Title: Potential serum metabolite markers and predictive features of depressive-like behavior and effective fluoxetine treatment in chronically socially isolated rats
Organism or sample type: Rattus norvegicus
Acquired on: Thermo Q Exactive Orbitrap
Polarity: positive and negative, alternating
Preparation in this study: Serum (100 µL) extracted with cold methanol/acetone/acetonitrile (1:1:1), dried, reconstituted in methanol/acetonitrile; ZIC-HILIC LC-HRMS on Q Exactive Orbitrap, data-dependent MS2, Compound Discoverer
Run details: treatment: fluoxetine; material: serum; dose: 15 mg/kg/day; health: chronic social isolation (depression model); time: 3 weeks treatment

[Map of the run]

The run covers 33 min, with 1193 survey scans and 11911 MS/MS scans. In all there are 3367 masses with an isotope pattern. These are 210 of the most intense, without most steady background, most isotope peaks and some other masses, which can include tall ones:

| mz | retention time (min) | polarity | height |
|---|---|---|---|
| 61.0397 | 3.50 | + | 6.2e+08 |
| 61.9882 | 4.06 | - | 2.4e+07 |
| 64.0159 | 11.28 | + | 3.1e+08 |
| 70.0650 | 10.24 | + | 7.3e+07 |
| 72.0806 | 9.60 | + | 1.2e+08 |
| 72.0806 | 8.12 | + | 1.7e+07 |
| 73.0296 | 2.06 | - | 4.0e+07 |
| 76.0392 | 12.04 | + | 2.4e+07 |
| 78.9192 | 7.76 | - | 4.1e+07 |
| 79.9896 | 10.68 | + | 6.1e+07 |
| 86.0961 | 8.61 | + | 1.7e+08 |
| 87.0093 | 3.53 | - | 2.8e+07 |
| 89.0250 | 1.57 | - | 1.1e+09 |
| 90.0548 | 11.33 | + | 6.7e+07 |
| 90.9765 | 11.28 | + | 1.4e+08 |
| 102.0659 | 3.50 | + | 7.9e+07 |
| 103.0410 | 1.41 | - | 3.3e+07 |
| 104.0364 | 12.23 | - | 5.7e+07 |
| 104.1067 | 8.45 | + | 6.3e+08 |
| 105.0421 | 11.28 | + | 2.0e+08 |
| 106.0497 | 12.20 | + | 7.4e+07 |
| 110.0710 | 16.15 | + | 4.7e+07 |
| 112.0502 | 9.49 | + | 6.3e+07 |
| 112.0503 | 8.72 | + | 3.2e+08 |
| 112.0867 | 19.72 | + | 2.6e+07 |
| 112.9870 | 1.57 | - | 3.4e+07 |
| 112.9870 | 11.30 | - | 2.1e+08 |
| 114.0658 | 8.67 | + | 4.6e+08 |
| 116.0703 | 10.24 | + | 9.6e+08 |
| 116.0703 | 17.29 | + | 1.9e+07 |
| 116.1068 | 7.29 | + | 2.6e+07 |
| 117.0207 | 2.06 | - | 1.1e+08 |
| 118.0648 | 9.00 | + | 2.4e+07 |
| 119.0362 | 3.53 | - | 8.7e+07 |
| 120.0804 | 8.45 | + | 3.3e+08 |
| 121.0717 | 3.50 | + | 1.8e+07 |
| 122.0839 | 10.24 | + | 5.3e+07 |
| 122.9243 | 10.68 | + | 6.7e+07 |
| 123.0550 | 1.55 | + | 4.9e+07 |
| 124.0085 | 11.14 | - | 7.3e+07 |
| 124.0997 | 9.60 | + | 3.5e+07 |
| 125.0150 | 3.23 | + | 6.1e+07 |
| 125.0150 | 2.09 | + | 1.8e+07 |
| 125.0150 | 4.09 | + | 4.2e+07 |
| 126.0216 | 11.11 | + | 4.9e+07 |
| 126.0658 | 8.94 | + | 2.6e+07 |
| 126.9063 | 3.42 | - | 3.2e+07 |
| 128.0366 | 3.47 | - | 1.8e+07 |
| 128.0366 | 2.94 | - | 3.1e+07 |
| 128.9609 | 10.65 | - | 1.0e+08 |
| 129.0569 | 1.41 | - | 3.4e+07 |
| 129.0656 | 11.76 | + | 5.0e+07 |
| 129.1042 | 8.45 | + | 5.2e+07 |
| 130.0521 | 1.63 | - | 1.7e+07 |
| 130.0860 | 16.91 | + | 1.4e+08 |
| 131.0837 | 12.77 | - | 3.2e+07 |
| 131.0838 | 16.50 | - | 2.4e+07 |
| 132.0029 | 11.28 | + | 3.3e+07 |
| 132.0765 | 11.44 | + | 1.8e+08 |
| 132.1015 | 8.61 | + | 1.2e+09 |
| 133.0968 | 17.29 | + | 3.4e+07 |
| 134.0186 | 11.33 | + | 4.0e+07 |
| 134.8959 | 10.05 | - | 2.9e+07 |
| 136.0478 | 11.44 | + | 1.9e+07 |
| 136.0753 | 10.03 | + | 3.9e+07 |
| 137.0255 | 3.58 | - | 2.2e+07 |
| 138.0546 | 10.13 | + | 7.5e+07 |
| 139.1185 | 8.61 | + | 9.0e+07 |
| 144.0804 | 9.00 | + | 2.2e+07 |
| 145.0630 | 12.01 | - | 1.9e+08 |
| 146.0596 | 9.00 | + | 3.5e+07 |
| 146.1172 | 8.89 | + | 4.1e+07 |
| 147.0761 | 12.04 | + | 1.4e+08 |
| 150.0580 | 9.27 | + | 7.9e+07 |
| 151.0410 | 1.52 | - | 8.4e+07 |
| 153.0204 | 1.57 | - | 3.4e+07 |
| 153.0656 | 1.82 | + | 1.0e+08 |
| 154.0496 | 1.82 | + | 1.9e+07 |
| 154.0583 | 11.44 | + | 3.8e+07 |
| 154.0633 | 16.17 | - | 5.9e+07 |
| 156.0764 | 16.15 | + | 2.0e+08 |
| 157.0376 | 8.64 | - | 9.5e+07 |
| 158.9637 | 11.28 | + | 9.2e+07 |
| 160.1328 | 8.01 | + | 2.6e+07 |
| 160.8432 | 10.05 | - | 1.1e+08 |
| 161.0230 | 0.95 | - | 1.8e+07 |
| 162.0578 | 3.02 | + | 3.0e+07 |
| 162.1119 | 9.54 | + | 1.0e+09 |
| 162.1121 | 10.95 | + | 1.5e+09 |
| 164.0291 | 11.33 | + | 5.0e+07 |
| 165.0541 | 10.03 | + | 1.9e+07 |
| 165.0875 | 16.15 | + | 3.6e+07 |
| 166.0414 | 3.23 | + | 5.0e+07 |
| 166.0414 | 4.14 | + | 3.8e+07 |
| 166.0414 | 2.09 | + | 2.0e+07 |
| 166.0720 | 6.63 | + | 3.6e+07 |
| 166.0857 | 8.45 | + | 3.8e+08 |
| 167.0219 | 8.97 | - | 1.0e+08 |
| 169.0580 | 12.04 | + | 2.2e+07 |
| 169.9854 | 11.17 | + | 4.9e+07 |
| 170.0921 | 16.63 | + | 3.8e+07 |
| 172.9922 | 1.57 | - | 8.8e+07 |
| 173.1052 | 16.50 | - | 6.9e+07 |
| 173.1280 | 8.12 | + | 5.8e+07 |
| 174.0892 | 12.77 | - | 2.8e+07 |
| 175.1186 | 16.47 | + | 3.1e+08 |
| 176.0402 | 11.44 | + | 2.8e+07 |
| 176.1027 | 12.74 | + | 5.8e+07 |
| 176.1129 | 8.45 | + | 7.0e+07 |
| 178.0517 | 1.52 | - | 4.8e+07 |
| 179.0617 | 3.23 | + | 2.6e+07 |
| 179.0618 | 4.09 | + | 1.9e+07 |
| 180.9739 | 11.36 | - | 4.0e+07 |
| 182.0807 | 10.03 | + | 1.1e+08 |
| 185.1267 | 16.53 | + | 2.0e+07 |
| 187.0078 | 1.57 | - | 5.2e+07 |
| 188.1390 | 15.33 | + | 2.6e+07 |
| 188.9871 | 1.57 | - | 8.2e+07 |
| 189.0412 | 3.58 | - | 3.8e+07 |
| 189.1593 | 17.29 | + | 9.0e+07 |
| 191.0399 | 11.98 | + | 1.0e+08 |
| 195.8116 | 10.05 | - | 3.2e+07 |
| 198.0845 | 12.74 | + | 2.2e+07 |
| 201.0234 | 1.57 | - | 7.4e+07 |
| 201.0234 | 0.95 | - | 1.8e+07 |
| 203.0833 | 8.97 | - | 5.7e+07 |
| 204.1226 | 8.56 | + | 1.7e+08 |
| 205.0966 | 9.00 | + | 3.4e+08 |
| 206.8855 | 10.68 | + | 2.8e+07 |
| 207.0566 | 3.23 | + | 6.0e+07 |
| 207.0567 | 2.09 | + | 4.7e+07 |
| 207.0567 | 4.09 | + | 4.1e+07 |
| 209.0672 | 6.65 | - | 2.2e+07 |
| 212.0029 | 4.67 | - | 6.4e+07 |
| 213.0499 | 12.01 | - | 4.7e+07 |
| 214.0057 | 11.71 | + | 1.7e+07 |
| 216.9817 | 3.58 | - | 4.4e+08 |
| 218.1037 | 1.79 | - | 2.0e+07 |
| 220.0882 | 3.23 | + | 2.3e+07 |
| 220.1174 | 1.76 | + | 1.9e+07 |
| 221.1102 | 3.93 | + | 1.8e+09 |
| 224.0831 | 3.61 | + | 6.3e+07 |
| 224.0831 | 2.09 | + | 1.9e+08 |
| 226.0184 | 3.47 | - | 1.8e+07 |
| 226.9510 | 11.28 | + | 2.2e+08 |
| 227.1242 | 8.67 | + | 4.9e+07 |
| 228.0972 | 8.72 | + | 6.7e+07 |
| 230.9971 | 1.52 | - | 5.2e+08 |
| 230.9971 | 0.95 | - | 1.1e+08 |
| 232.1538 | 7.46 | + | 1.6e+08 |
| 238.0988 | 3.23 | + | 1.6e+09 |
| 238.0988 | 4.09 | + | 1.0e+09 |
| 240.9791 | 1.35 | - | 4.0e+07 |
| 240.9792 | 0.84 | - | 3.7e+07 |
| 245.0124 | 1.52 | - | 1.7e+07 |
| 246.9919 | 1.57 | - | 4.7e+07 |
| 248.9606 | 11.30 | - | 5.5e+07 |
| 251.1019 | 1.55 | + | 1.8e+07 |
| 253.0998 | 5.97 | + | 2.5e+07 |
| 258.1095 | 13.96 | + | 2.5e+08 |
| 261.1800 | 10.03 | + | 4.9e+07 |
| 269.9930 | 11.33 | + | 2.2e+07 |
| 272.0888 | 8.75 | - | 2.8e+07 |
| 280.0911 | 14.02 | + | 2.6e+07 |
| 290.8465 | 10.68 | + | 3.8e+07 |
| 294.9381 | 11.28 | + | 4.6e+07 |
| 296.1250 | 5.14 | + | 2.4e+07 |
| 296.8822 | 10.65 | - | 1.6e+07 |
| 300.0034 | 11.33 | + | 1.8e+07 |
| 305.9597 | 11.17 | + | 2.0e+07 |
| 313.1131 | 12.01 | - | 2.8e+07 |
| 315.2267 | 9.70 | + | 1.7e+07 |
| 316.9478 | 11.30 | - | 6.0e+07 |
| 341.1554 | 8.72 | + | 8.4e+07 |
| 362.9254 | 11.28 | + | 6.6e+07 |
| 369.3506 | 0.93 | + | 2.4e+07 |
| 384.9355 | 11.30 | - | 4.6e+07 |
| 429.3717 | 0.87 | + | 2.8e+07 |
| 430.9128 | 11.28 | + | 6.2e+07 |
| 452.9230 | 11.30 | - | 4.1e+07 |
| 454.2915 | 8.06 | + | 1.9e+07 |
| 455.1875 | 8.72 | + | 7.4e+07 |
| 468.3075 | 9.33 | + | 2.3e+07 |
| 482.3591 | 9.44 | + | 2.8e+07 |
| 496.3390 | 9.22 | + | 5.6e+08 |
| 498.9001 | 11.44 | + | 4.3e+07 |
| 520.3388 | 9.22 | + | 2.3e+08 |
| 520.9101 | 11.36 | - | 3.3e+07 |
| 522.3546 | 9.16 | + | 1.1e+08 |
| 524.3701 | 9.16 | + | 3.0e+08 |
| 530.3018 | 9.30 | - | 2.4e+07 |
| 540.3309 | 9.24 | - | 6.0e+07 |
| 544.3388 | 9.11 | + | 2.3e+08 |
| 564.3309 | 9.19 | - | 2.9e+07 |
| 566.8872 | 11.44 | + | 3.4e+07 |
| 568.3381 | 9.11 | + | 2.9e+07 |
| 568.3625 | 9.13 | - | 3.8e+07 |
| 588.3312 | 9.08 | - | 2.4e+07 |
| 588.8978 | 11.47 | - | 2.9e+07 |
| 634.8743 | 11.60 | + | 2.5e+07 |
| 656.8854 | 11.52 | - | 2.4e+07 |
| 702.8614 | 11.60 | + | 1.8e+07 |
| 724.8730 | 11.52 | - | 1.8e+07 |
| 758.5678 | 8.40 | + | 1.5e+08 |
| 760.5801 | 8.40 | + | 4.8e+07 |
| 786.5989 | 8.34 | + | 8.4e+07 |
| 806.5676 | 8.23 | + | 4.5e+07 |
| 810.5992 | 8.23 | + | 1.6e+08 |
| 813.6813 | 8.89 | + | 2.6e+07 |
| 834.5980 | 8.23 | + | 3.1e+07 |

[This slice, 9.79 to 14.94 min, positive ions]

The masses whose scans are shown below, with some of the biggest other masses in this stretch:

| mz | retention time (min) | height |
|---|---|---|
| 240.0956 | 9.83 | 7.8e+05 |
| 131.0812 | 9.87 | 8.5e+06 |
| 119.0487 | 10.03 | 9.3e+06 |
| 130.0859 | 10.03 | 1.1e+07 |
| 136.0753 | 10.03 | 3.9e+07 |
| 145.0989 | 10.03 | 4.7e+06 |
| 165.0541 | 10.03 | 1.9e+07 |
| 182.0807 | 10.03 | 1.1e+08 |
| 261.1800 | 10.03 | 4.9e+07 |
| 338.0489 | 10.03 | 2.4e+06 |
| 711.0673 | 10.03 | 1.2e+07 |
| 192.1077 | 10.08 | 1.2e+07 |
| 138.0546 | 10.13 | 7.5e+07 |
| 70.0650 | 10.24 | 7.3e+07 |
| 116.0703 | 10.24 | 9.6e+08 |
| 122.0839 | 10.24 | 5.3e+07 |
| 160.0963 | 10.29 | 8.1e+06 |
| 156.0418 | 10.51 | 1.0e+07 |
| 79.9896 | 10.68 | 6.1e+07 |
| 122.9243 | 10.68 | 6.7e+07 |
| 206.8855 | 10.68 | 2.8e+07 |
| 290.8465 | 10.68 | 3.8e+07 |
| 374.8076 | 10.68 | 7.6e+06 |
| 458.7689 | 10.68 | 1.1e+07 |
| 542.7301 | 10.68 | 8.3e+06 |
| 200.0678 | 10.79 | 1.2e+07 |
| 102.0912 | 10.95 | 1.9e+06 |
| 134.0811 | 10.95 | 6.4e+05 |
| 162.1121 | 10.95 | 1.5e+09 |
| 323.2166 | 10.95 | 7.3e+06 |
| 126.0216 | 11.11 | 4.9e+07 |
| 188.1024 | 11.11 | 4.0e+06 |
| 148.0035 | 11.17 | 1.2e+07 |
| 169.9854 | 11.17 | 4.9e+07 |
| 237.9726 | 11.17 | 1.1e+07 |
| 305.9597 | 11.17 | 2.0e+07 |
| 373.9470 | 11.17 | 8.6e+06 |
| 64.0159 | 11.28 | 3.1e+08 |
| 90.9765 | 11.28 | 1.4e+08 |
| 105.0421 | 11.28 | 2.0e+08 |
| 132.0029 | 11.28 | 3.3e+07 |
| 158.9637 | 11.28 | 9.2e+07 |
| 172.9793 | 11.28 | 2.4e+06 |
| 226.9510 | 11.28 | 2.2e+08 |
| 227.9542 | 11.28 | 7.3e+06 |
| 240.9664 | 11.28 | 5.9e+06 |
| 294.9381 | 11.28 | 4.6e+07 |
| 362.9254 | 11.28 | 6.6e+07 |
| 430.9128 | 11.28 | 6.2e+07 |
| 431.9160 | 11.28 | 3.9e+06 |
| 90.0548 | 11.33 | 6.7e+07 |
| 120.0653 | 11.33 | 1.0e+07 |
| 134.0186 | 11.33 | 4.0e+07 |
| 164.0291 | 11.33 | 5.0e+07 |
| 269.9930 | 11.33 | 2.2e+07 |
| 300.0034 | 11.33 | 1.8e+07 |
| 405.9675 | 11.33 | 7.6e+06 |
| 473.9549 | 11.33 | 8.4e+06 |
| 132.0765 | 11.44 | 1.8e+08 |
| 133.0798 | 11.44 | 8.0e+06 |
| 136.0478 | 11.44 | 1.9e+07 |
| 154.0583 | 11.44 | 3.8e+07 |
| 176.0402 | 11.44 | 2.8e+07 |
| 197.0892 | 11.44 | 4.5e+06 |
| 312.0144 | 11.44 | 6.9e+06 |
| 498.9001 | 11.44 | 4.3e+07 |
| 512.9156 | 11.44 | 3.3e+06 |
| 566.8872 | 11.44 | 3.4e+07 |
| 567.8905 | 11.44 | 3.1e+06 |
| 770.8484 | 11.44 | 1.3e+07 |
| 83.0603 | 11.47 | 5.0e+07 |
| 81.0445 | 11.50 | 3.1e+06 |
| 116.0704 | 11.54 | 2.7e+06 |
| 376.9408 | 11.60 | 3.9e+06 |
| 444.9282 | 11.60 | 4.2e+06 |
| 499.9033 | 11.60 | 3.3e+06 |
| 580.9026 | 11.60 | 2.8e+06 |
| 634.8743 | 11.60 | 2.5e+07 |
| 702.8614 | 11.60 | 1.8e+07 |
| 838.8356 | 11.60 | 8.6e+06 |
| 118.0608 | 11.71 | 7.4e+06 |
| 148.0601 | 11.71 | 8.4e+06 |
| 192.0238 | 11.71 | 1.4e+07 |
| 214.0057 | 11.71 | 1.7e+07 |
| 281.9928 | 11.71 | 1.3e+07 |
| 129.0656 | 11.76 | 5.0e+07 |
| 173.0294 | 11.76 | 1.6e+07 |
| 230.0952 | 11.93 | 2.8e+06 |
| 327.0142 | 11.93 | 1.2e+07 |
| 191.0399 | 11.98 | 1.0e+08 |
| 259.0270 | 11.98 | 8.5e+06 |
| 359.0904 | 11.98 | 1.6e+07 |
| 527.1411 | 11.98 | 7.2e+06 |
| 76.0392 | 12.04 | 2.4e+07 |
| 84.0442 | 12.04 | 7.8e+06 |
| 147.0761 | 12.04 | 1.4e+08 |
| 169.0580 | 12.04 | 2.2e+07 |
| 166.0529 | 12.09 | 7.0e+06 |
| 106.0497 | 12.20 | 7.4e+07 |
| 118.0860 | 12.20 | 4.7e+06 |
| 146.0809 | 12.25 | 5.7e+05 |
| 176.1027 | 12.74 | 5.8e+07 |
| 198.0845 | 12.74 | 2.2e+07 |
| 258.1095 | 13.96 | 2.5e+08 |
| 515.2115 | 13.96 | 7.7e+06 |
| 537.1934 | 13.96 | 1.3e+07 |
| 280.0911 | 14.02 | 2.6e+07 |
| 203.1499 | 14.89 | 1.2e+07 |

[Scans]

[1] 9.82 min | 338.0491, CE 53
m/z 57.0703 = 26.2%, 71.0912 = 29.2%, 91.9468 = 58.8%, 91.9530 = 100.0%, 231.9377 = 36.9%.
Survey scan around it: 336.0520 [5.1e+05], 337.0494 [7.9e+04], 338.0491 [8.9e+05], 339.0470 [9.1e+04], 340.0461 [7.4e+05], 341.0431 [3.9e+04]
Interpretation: Reads as inorganic or metal-containing ion.

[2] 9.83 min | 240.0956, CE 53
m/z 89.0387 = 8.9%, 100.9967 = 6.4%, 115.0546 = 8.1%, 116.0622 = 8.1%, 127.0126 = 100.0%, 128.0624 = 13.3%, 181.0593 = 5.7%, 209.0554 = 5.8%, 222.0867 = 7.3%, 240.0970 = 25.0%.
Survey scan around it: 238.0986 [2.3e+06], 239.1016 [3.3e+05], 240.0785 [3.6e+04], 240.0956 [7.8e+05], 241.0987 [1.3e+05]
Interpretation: Composition C13H17ClNO+; not identified further. The selected precursor is its M+2 isotope peak.

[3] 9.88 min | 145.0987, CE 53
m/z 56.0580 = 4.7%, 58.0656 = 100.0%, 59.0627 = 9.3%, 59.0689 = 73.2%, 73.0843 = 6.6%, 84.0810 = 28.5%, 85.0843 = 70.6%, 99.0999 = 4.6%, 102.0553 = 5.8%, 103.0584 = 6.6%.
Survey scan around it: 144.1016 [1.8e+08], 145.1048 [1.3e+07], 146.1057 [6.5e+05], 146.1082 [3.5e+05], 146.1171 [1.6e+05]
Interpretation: No confident formula. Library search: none. The spectrum may be mixed.

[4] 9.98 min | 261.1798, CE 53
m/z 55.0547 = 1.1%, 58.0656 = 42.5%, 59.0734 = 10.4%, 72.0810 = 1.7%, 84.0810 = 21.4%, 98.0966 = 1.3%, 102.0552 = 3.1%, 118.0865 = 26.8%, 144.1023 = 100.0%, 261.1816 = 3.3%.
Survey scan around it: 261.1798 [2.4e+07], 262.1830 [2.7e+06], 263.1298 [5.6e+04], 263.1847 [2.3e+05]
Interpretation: Best ion formula, uncertain: C12H25N2O4+.
Peak assignments: 58.0656 C3H8N+ | 84.0810 C5H10N+ | 118.0865 C5H12NO2+ | 144.1023 C7H14NO2+ | 261.1816 C12H25N2O4+ (precursor)

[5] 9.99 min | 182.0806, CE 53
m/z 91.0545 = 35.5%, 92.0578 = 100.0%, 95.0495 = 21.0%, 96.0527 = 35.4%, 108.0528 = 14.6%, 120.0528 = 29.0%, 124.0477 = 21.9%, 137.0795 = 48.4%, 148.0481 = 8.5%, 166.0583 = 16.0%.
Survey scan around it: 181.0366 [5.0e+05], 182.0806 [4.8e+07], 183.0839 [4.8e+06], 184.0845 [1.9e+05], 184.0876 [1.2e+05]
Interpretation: Composition C9H12NO3+; not identified further. Much of the strong signal is not assigned to this ion.

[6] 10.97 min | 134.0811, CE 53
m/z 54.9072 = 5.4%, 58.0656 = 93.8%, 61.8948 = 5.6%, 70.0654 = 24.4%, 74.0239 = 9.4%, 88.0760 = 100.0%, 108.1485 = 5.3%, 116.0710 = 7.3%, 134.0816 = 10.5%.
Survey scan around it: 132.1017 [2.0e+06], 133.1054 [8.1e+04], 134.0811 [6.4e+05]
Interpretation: Ion C5H12NO3+, likely [M+H]+ of C5H11NO3; structure open. Likely class: Carboxylic acids and derivatives.
Peak assignments: 58.0656 C3H8N+ loss of C2H4O3 | 70.0654 C4H8N+ loss of CH2O2 + H2O | 74.0239 C2H4NO2+ loss of C3H8O | 88.0760 C4H10NO+ loss of CH2O2 | 116.0710 C5H10NO2+ loss of H2O | 134.0816 C5H12NO3+ (precursor)

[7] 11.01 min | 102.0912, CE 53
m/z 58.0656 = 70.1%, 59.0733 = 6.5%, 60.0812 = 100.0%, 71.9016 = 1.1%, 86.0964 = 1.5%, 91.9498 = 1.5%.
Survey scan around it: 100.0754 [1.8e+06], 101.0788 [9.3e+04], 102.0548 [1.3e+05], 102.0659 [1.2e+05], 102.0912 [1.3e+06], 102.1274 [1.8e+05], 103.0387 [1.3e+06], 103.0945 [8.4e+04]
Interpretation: Composition C5H12NO+; not identified further.
Peak assignments: 58.0656 C3H8N+ loss of C2H4O | 60.0812 C3H10N+ loss of C2H2O

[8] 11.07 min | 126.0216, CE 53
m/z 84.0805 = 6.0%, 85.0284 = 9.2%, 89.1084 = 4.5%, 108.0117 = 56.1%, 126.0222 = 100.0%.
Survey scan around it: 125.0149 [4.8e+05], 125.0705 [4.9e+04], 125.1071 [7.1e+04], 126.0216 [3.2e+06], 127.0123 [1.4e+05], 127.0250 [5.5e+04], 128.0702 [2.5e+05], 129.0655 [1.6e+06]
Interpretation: Taurine, NCCS(=O)(=O)O; C2H7NO3S, [M+H]+. No standard was run. Likely class: Organic sulfonic acids and derivatives.
Possible structures for C2H7NO3S [M+H]+ (probability): Taurine, NCCS(=O)(=O)O (0.93) | none of these (0.07)
Peak assignments: 108.0117 C2H6NO2S+ loss of H2O | 126.0222 C2H8NO3S+ (precursor)

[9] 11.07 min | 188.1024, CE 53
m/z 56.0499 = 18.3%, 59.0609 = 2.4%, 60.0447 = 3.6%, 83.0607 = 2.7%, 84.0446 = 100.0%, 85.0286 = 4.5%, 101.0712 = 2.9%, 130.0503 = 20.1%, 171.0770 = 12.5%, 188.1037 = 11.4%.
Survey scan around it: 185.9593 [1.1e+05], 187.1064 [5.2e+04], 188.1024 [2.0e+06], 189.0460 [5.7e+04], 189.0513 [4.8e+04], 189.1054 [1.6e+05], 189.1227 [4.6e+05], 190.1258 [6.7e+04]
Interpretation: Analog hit: Aceglutamide | CC(O)=NC(CCC(=N)O)C(=O)O | [M+H]+ | delta -0.9840 | +HN -O. That gives C7H13N3O3 ([M+H]+). Probably O replaced by NH (such as acid to amide); the site is not known. The formula is firmer than the structure.
Peak assignments: 56.0499 C3H6N+ | 59.0609 C2H7N2+ | 60.0447 C2H6NO+ | 83.0607 C4H7N2+ | 84.0446 C4H6NO+ | 101.0712 C4H9N2O+ loss of C3H5NO2 | 130.0503 C5H8NO3+ loss of C2H6N2 | 171.0770 C7H11N2O3+ loss of NH3 | 188.1037 C7H14N3O3+ (precursor)

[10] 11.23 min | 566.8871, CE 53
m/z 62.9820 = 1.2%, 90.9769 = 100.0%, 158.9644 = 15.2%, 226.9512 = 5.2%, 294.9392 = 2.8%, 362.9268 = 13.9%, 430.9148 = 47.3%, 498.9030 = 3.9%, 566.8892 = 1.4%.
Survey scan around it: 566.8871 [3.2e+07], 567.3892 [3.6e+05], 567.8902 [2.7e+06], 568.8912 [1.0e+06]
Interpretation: Reads as salt cluster ion.

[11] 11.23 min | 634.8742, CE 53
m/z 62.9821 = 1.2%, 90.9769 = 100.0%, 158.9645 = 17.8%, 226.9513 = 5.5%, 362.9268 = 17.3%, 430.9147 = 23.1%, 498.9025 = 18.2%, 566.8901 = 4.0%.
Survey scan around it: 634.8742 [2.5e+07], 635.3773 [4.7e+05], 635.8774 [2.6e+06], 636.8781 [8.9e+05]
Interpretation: Reads as salt cluster ion.

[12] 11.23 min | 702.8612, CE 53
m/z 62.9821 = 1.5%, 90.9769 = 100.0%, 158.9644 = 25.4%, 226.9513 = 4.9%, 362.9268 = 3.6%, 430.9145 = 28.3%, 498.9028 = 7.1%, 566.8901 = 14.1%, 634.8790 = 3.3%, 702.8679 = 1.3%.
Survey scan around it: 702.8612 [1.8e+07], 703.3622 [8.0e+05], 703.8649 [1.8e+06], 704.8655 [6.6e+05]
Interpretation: Reads as salt cluster ion.

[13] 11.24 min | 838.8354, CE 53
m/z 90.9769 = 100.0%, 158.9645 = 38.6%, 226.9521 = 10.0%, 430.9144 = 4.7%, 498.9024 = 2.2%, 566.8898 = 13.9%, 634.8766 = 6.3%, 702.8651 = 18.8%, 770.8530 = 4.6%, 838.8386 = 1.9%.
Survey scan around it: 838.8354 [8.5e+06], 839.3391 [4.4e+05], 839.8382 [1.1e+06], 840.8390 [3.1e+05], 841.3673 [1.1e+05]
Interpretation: Reads as salt cluster ion.

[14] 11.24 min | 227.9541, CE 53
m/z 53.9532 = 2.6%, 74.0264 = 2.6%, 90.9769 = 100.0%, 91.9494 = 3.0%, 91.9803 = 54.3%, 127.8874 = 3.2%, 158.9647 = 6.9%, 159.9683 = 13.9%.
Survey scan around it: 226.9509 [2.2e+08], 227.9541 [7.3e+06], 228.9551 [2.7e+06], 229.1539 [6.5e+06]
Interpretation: Reads as inorganic or metal-containing ion.

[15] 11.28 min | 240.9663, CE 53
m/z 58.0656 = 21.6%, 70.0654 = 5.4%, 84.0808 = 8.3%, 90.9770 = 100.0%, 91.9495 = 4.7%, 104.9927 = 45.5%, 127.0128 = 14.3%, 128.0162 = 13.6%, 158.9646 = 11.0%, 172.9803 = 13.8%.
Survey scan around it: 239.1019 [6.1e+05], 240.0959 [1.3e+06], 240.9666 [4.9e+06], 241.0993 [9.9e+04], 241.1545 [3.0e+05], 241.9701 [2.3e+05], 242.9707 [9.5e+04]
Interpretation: Probably not a sample metabolite as such: salt cluster ion, C4H3O4F3Na3+.

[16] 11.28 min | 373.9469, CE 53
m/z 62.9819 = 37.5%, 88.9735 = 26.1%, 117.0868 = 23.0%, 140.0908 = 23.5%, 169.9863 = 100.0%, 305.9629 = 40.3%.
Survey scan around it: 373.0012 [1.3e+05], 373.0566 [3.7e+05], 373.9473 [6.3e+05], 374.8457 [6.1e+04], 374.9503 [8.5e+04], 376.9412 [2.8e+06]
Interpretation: Reads as inorganic or metal-containing ion.

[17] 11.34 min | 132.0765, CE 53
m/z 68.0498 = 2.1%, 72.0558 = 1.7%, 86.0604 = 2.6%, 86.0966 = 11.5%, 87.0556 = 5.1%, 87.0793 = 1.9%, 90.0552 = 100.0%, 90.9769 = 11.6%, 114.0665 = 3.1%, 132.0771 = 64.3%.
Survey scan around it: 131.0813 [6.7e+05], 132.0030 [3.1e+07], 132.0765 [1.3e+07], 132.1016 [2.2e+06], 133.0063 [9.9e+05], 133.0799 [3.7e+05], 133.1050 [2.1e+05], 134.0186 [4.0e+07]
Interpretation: Creatine, C4H9N3O2, [M+H]+, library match (level 2). SMILES CN(CC(=O)O)C(=N)N.
Peak assignments: 87.0556 C3H7N2O+ loss of CH3NO | 90.0552 C3H8NO2+ loss of CH2N2 | 114.0665 C4H8N3O+ loss of H2O | 132.0771 C4H10N3O2+ (precursor)

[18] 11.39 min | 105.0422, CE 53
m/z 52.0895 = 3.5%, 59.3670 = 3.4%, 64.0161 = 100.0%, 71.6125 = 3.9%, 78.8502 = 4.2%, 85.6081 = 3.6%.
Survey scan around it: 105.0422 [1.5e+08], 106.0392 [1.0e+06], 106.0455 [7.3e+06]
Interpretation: Best ion formula, uncertain: C4H6N2Na+. This scan alone may not settle the call.
Peak assignments: 64.0161 C2H3NNa+ loss of C2H3N

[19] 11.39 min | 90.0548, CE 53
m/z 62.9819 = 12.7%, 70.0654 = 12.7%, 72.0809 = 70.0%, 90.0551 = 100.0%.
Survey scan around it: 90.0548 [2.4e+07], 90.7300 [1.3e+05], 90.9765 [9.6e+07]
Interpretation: Best ion formula, uncertain: C3H8NO2+. May be an in-source fragment.

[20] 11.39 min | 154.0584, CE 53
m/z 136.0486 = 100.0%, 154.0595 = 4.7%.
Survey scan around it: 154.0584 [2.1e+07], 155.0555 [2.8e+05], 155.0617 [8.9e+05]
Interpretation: Comes out with scan 17, and the two masses fit one molecule, C4H9N3O2, as [M+H]+ there and [M+Na]+ here. [M+Na]+ of C4H9N3O2; best candidate, uncertain: Creatine, CN(CC(=O)O)C(=N)N. This scan alone may not settle the call.
Possible structures for C4H9N3O2 [M+Na]+ (probability): Creatine, CN(CC(=O)O)C(=N)N (0.69) | 2-carbamimidamidopropanoic acid, CC(NC(=N)N)C(=O)O (0.06) | none of these (0.25)
Peak assignments: 136.0486 C4H7N3NaO+ loss of H2O | 154.0595 C4H9N3NaO2+ (precursor)

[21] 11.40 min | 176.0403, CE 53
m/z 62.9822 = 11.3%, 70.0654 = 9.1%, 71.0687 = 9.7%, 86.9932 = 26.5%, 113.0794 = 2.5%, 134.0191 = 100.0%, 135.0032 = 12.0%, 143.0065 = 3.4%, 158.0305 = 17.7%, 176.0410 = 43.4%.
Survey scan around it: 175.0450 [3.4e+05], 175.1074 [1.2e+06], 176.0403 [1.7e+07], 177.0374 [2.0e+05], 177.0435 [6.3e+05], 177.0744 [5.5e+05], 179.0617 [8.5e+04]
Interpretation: Appears at about the same time as scan 17, and the two masses fit one molecule, C4H9N3O2, as [M+H]+ there and [M+2Na-H]+ here. Without that clue: Mass differences fit H2O to 158.0305. No confident formula. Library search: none.

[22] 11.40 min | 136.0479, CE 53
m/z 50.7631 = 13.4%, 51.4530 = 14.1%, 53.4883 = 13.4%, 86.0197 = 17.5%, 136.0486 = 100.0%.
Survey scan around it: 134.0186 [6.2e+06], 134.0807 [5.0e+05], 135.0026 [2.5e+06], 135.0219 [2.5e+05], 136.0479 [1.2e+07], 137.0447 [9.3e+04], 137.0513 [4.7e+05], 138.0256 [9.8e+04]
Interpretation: Composition C4H7N3NaO+; not identified further. Another ion of the same compound would help confirm this.

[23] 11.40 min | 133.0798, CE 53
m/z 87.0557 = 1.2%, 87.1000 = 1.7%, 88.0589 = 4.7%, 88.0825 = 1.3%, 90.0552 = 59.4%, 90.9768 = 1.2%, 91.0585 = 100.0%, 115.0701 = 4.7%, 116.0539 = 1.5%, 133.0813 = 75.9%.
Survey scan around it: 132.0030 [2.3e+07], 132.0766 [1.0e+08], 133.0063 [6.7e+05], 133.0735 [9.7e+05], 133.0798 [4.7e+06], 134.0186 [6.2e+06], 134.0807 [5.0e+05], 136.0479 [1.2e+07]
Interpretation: Composition C4H10N3O2+; not identified further. The selected precursor is its M+1 isotope peak.

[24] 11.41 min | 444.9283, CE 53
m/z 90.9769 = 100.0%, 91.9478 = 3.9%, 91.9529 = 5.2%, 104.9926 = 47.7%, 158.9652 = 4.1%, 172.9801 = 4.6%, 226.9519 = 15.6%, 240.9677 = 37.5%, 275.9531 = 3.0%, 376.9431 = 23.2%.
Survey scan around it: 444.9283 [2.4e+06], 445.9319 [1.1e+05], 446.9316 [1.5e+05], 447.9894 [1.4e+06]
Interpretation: Reads as inorganic or metal-containing ion.

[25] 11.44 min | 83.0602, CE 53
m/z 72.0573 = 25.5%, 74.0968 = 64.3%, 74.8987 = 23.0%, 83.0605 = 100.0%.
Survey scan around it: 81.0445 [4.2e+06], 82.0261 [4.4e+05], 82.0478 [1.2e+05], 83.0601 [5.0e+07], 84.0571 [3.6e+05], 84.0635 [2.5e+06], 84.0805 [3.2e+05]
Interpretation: Best ion formula, uncertain: C4H7N2+. Much of the strong signal is not assigned to this ion.

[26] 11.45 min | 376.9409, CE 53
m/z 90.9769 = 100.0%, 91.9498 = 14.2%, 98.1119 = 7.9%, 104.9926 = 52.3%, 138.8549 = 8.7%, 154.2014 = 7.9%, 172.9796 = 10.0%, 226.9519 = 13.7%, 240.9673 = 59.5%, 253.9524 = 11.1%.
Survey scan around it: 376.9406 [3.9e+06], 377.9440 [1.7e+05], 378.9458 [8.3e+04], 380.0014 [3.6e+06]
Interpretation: Probably not a sample metabolite as such: salt cluster ion, C6H3O6F6Na4+.

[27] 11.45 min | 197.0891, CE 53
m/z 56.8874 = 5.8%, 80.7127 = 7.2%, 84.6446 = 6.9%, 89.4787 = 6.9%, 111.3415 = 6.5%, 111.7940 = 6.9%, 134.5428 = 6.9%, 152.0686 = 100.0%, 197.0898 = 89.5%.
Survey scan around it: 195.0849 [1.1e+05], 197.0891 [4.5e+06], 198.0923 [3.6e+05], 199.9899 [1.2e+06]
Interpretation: Best ion formula, uncertain: C7H14N2NaO3+. This scan alone may not settle the call.
Possible structures for C7H14N2O3 [M+Na]+ (probability): N-Alpha-Acetyl-Ornithine, CC(=O)NC(CCCN)C(=O)O (0.08) | N-epsilon-Formyl-L-lysine, NC(CCCCNC=O)C(=O)O (0.03) | none of these (0.89)
Peak assignments: 152.0686 C6H11NNaO2+ loss of CH3NO | 197.0898 C7H14N2NaO3+ (precursor)

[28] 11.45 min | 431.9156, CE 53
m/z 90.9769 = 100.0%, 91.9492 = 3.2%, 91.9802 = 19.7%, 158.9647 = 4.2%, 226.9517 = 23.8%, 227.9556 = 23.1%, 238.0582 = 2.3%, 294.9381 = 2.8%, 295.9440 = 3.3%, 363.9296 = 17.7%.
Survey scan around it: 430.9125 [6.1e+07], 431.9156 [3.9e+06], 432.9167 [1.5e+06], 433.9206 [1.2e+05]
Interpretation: Reads as inorganic or metal-containing ion.

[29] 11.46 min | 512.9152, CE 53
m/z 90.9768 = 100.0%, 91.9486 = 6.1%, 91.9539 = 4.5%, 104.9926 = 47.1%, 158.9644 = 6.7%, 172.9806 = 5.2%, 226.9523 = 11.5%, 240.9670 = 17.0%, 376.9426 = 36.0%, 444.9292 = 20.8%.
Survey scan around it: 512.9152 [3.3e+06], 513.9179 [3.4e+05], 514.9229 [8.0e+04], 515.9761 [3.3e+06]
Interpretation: Reads as inorganic or metal-containing ion.

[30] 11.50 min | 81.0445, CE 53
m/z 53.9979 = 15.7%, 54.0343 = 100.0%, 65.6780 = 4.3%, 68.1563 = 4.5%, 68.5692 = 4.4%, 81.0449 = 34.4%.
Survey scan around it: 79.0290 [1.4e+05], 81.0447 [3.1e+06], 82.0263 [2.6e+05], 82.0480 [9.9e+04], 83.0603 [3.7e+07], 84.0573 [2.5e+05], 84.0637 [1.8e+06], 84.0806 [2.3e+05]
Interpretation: Ion C4H5N2+, likely [M+H]+ of C4H4N2; structure open.
Possible structures for C4H4N2 [M+H]+ (probability): Pyrimidine, c1cncnc1 (0.29) | Pyridazine, c1ccnnc1 (0.07) | Pyrazine, c1cnccn1 (0.07) | none of these (0.57)
Peak assignments: 54.0343 C3H4N+ loss of HCN | 81.0449 C4H5N2+ (precursor)

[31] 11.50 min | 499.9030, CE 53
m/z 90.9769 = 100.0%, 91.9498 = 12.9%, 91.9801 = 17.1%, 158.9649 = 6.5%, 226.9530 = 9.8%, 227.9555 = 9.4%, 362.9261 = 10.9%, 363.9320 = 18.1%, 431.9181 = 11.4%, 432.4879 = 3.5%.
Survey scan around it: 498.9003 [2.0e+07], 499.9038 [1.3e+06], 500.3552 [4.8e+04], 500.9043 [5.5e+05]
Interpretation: Reads as inorganic or metal-containing ion.

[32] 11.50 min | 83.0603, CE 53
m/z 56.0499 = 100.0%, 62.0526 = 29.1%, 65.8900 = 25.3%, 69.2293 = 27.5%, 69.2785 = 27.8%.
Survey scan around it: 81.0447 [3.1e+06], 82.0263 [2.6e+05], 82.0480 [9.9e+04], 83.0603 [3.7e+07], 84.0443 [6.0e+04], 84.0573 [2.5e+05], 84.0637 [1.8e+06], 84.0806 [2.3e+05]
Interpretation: Ion C4H7N2+, likely [M+H]+ of C4H6N2; structure open. Much of the strong signal is not assigned to this ion.

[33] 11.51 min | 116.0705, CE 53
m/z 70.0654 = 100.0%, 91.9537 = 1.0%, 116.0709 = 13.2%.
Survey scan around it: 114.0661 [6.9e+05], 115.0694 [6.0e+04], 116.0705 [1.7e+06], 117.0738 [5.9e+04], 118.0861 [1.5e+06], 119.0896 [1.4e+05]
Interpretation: Ion C5H10NO2+, likely [M+H]+ of C5H9NO2; structure open.
Possible structures for C5H9NO2 [M+H]+ (probability): Proline, O=C(O)C1CCCN1 (0.34) | Allylglycine, C=CCC(N)C(=O)O (0.03) | none of these (0.63)
Peak assignments: 70.0654 C4H8N+ loss of CH2O2 | 116.0709 C5H10NO2+ (precursor)

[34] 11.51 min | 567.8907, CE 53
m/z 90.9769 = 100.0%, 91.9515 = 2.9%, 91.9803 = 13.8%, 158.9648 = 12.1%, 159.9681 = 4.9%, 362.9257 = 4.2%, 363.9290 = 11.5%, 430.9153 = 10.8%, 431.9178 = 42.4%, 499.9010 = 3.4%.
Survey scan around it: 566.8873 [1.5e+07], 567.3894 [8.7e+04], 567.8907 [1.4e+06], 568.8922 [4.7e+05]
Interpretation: Reads as inorganic or metal-containing ion.

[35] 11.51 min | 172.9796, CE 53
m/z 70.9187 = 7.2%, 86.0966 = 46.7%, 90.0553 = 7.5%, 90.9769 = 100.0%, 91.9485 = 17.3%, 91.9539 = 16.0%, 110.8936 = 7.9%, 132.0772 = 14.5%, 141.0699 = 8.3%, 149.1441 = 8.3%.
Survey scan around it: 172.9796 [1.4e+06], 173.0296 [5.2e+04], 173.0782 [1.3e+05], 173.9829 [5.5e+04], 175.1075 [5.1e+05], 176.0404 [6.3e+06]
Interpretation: Probably not a sample metabolite as such: salt cluster ion, C3H4O4Na3+. This scan alone may not settle the call.

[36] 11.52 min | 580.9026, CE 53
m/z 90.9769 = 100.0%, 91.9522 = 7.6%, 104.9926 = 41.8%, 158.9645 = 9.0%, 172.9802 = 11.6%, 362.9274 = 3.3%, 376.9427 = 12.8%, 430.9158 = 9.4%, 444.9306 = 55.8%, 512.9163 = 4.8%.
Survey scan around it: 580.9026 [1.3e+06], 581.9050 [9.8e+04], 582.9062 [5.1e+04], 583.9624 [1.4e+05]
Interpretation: Reads as inorganic or metal-containing ion.

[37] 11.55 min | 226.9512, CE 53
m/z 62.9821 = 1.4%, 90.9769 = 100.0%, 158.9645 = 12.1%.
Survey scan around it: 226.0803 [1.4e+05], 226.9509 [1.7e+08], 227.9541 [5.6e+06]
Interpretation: Reads as salt cluster ion.

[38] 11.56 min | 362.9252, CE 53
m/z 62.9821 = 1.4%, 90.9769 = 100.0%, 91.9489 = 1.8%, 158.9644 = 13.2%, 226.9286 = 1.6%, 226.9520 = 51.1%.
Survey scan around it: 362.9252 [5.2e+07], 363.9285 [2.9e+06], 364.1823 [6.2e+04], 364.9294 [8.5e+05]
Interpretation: Reads as salt cluster ion.

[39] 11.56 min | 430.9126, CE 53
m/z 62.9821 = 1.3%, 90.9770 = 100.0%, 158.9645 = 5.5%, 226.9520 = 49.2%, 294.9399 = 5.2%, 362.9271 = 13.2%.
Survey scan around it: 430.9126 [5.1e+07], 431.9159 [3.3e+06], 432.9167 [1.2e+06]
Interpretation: Reads as salt cluster ion.

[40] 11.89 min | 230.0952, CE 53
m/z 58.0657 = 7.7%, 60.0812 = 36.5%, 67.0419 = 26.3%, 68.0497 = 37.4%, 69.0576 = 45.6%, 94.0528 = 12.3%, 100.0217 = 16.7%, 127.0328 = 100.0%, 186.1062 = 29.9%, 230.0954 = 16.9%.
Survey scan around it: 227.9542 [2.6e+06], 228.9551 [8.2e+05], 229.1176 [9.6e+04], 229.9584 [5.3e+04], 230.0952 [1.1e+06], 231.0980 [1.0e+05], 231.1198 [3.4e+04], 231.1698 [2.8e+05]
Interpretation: Ergothioneine, C9H16N3O2S, [M]+, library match (level 2). SMILES C[N+](C)(C)C(Cc1c[nH]c(=S)[nH]1)C(=O)O.
Peak assignments: 58.0657 C3H8N+ | 60.0812 C3H10N+ protonated trimethylamine | 68.0497 C4H6N+ | 94.0528 C5H6N2+• | 100.0217 C4H6NS+ | 127.0328 C5H7N2S+ | 186.1062 C8H16N3S+ loss of CO2 | 230.0954 C9H16N3O2S+ (precursor)

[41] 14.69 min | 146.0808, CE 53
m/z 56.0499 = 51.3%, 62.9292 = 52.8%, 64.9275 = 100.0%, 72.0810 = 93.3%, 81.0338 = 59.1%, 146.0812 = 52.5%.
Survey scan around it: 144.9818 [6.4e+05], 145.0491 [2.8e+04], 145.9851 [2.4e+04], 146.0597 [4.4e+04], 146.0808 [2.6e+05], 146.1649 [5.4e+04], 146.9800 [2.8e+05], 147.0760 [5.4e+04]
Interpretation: Ion C6H12NO3+, likely [M+H]+ of C6H11NO3; structure open.
Peak assignments: 56.0499 C3H6N+ loss of C3H6O3 | 72.0810 C4H10N+ loss of C2H2O3 | 81.0338 C5H5O+ | 146.0812 C6H12NO3+ (precursor)

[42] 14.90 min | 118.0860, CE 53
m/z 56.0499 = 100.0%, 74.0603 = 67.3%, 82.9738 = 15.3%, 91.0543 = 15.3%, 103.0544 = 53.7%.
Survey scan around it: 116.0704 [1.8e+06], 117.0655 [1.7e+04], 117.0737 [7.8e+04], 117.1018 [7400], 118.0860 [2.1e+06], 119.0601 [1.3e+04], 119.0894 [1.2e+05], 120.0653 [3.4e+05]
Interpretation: Composition C5H12NO2+; not identified further.
Peak assignments: 56.0499 C3H6N+ loss of C2H6O2 | 74.0603 C3H8NO+ loss of C2H4O

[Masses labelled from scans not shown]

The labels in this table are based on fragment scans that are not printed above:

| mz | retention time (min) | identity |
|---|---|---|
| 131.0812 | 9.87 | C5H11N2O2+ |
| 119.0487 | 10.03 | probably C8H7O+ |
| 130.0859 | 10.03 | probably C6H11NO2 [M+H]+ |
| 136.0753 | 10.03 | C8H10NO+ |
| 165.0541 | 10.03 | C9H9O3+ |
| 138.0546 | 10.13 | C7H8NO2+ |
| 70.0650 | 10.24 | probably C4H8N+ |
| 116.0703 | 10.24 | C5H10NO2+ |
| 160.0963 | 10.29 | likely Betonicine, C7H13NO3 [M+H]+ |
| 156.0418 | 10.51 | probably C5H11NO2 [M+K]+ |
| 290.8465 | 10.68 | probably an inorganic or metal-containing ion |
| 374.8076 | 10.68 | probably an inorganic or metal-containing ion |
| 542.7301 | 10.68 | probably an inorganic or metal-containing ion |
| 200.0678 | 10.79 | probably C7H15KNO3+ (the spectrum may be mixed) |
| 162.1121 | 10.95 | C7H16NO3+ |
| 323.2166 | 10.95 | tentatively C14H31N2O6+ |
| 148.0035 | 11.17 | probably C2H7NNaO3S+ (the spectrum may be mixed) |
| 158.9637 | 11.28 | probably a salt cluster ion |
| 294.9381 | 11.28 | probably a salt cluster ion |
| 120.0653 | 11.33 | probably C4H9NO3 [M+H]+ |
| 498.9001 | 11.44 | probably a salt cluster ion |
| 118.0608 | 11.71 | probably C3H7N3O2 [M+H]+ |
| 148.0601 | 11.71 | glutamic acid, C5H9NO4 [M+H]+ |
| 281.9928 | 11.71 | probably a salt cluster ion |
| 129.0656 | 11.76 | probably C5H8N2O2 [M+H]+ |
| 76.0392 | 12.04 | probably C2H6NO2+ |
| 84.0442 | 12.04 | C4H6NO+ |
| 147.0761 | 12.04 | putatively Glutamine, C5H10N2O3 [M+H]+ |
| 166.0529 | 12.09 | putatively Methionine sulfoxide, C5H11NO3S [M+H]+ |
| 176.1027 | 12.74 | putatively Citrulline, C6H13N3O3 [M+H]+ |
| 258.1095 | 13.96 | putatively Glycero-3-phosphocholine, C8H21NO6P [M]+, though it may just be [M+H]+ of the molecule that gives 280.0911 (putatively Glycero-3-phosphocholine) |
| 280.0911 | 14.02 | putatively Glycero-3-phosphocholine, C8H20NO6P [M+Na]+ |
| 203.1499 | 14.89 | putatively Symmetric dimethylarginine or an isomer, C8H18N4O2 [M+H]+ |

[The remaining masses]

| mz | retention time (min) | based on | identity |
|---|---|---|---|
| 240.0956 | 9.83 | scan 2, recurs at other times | perhaps an isotope peak of C13H17ClNO+ (perhaps background, or a peak's tail) |
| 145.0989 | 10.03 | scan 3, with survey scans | probably an isotope peak of 144.1016 |
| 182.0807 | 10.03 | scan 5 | probably C9H12NO3+ (the spectrum may be mixed) |
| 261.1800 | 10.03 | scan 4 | tentatively C12H25N2O4+ |
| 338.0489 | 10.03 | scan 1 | probably an inorganic or metal-containing ion |
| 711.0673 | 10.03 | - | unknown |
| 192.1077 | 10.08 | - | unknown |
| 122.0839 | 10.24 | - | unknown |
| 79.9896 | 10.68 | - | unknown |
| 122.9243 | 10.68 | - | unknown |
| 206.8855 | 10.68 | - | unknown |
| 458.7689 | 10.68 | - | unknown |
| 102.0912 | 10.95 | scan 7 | C5H12NO+ |
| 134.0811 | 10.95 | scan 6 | probably C5H11NO3 [M+H]+ |
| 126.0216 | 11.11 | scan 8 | Taurine, C2H7NO3S [M+H]+ |
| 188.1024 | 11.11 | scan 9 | probably C7H13N3O3 [M+H]+ |
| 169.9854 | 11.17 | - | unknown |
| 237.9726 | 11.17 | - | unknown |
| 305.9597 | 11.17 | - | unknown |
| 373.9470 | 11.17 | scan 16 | probably an inorganic or metal-containing ion |
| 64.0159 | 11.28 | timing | probably an in-source fragment of the molecule that gives 105.0421 (tentatively C4H6N2Na+) |
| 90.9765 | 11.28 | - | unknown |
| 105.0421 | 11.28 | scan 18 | tentatively C4H6N2Na+ |
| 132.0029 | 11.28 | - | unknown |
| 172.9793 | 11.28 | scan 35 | probably a salt cluster ion |
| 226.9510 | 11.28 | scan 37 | probably a salt cluster ion |
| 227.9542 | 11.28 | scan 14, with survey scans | probably an isotope peak of 226.9510 |
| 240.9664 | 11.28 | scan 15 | probably a salt cluster ion |
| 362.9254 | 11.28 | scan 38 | probably a salt cluster ion |
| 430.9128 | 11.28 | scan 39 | probably a salt cluster ion |
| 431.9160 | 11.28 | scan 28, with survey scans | probably an isotope peak of 430.9128 |
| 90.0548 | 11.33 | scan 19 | tentatively C3H8NO2+ |
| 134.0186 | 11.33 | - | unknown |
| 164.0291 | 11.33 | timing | probably [M+2Na-H]+ of the molecule that gives 120.0653 (C4H9NO3) |
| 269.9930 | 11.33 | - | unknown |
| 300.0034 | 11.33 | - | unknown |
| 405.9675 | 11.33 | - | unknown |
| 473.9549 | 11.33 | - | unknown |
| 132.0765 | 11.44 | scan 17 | putatively Creatine, C4H9N3O2 [M+H]+ |
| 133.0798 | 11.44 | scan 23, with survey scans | probably an isotope peak of 132.0765 |
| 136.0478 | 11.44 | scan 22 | probably C4H7N3NaO+ |
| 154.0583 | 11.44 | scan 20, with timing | probably [M+Na]+ of the molecule that gives 132.0765 (putatively Creatine) |
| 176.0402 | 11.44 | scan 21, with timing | probably [M+2Na-H]+ of the molecule that gives 132.0765 (putatively Creatine) |
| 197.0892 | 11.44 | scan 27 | tentatively C7H14N2NaO3+ |
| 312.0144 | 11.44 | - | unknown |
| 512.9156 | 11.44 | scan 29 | probably an inorganic or metal-containing ion |
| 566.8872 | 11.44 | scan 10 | probably a salt cluster ion |
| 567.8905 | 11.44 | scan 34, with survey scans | probably an isotope peak of 566.8872 |
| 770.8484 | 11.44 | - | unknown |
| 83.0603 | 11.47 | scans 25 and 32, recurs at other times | probably C4H6N2 [M+H]+ (the spectrum may be mixed) (perhaps background, or a peak's tail) |
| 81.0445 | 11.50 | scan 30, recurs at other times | probably C4H4N2 [M+H]+ (perhaps background, or a peak's tail) |
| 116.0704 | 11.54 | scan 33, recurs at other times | probably C5H9NO2 [M+H]+ (perhaps background, or a peak's tail) |
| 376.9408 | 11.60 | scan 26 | probably a salt cluster ion |
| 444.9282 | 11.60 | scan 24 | probably an inorganic or metal-containing ion |
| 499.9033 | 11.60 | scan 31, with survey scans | probably an isotope peak of 498.9001 |
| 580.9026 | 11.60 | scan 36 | probably an inorganic or metal-containing ion |
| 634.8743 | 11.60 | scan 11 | probably a salt cluster ion |
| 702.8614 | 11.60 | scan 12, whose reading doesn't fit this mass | unknown |
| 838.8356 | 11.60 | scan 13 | probably a salt cluster ion |
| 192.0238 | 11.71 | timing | probably [M+2Na-H]+ of the molecule that gives 148.0601 (glutamic acid) |
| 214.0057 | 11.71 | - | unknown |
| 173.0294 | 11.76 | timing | probably [M+2Na-H]+ of the molecule that gives 129.0656 (C5H8N2O2) |
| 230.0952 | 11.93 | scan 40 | putatively Ergothioneine, C9H16N3O2S [M]+ |
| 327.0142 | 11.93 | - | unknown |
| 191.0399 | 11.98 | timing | probably [M+2Na-H]+ of the molecule that gives 147.0761 (putatively Glutamine) |
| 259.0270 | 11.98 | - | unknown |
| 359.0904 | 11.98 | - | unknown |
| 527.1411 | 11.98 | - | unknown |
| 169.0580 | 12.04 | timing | probably [M+Na]+ of the molecule that gives 147.0761 (putatively Glutamine) |
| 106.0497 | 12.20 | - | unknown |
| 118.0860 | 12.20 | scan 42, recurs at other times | C5H12NO2+ (perhaps background, or a peak's tail) |
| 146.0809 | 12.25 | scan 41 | probably C6H11NO3 [M+H]+ |
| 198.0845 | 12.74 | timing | probably [M+Na]+ of the molecule that gives 176.1027 (putatively Citrulline) |
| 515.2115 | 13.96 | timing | probably [2M+H]+ of the molecule that gives 280.0911 (putatively Glycero-3-phosphocholine) |
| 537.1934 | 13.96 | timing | probably [2M+Na]+ of the molecule that gives 280.0911 (putatively Glycero-3-phosphocholine) |

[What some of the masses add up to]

- At 11.33 min, 2 masses probably come from one molecule, C4H9NO3: 120.0653 [M+H]+ and 164.0291 [M+2Na-H]+.
- At 11.44 min, 3 masses probably come from one molecule, putatively Creatine (C4H9N3O2): 132.0765 [M+H]+, 154.0583 [M+Na]+ and 176.0402 [M+2Na-H]+.
- At 11.71 min, 2 masses probably come from one molecule, glutamic acid (C5H9NO4): 148.0601 [M+H]+ and 192.0238 [M+2Na-H]+.
- At 11.76 min, 2 masses probably come from one molecule, C5H8N2O2: 129.0656 [M+H]+ and 173.0294 [M+2Na-H]+.
- At 12.04 min, 3 masses probably come from one molecule, putatively Glutamine (C5H10N2O3): 147.0761 [M+H]+, 169.0580 [M+Na]+ and 191.0399 [M+2Na-H]+.
- At 12.74 min, 2 masses probably come from one molecule, putatively Citrulline (C6H13N3O3): 176.1027 [M+H]+ and 198.0845 [M+Na]+.
- At 14.02 min, 3 masses probably come from one molecule, putatively Glycero-3-phosphocholine (C8H20NO6P): 280.0911 [M+Na]+, 515.2115 [2M+H]+ and 537.1934 [2M+Na]+.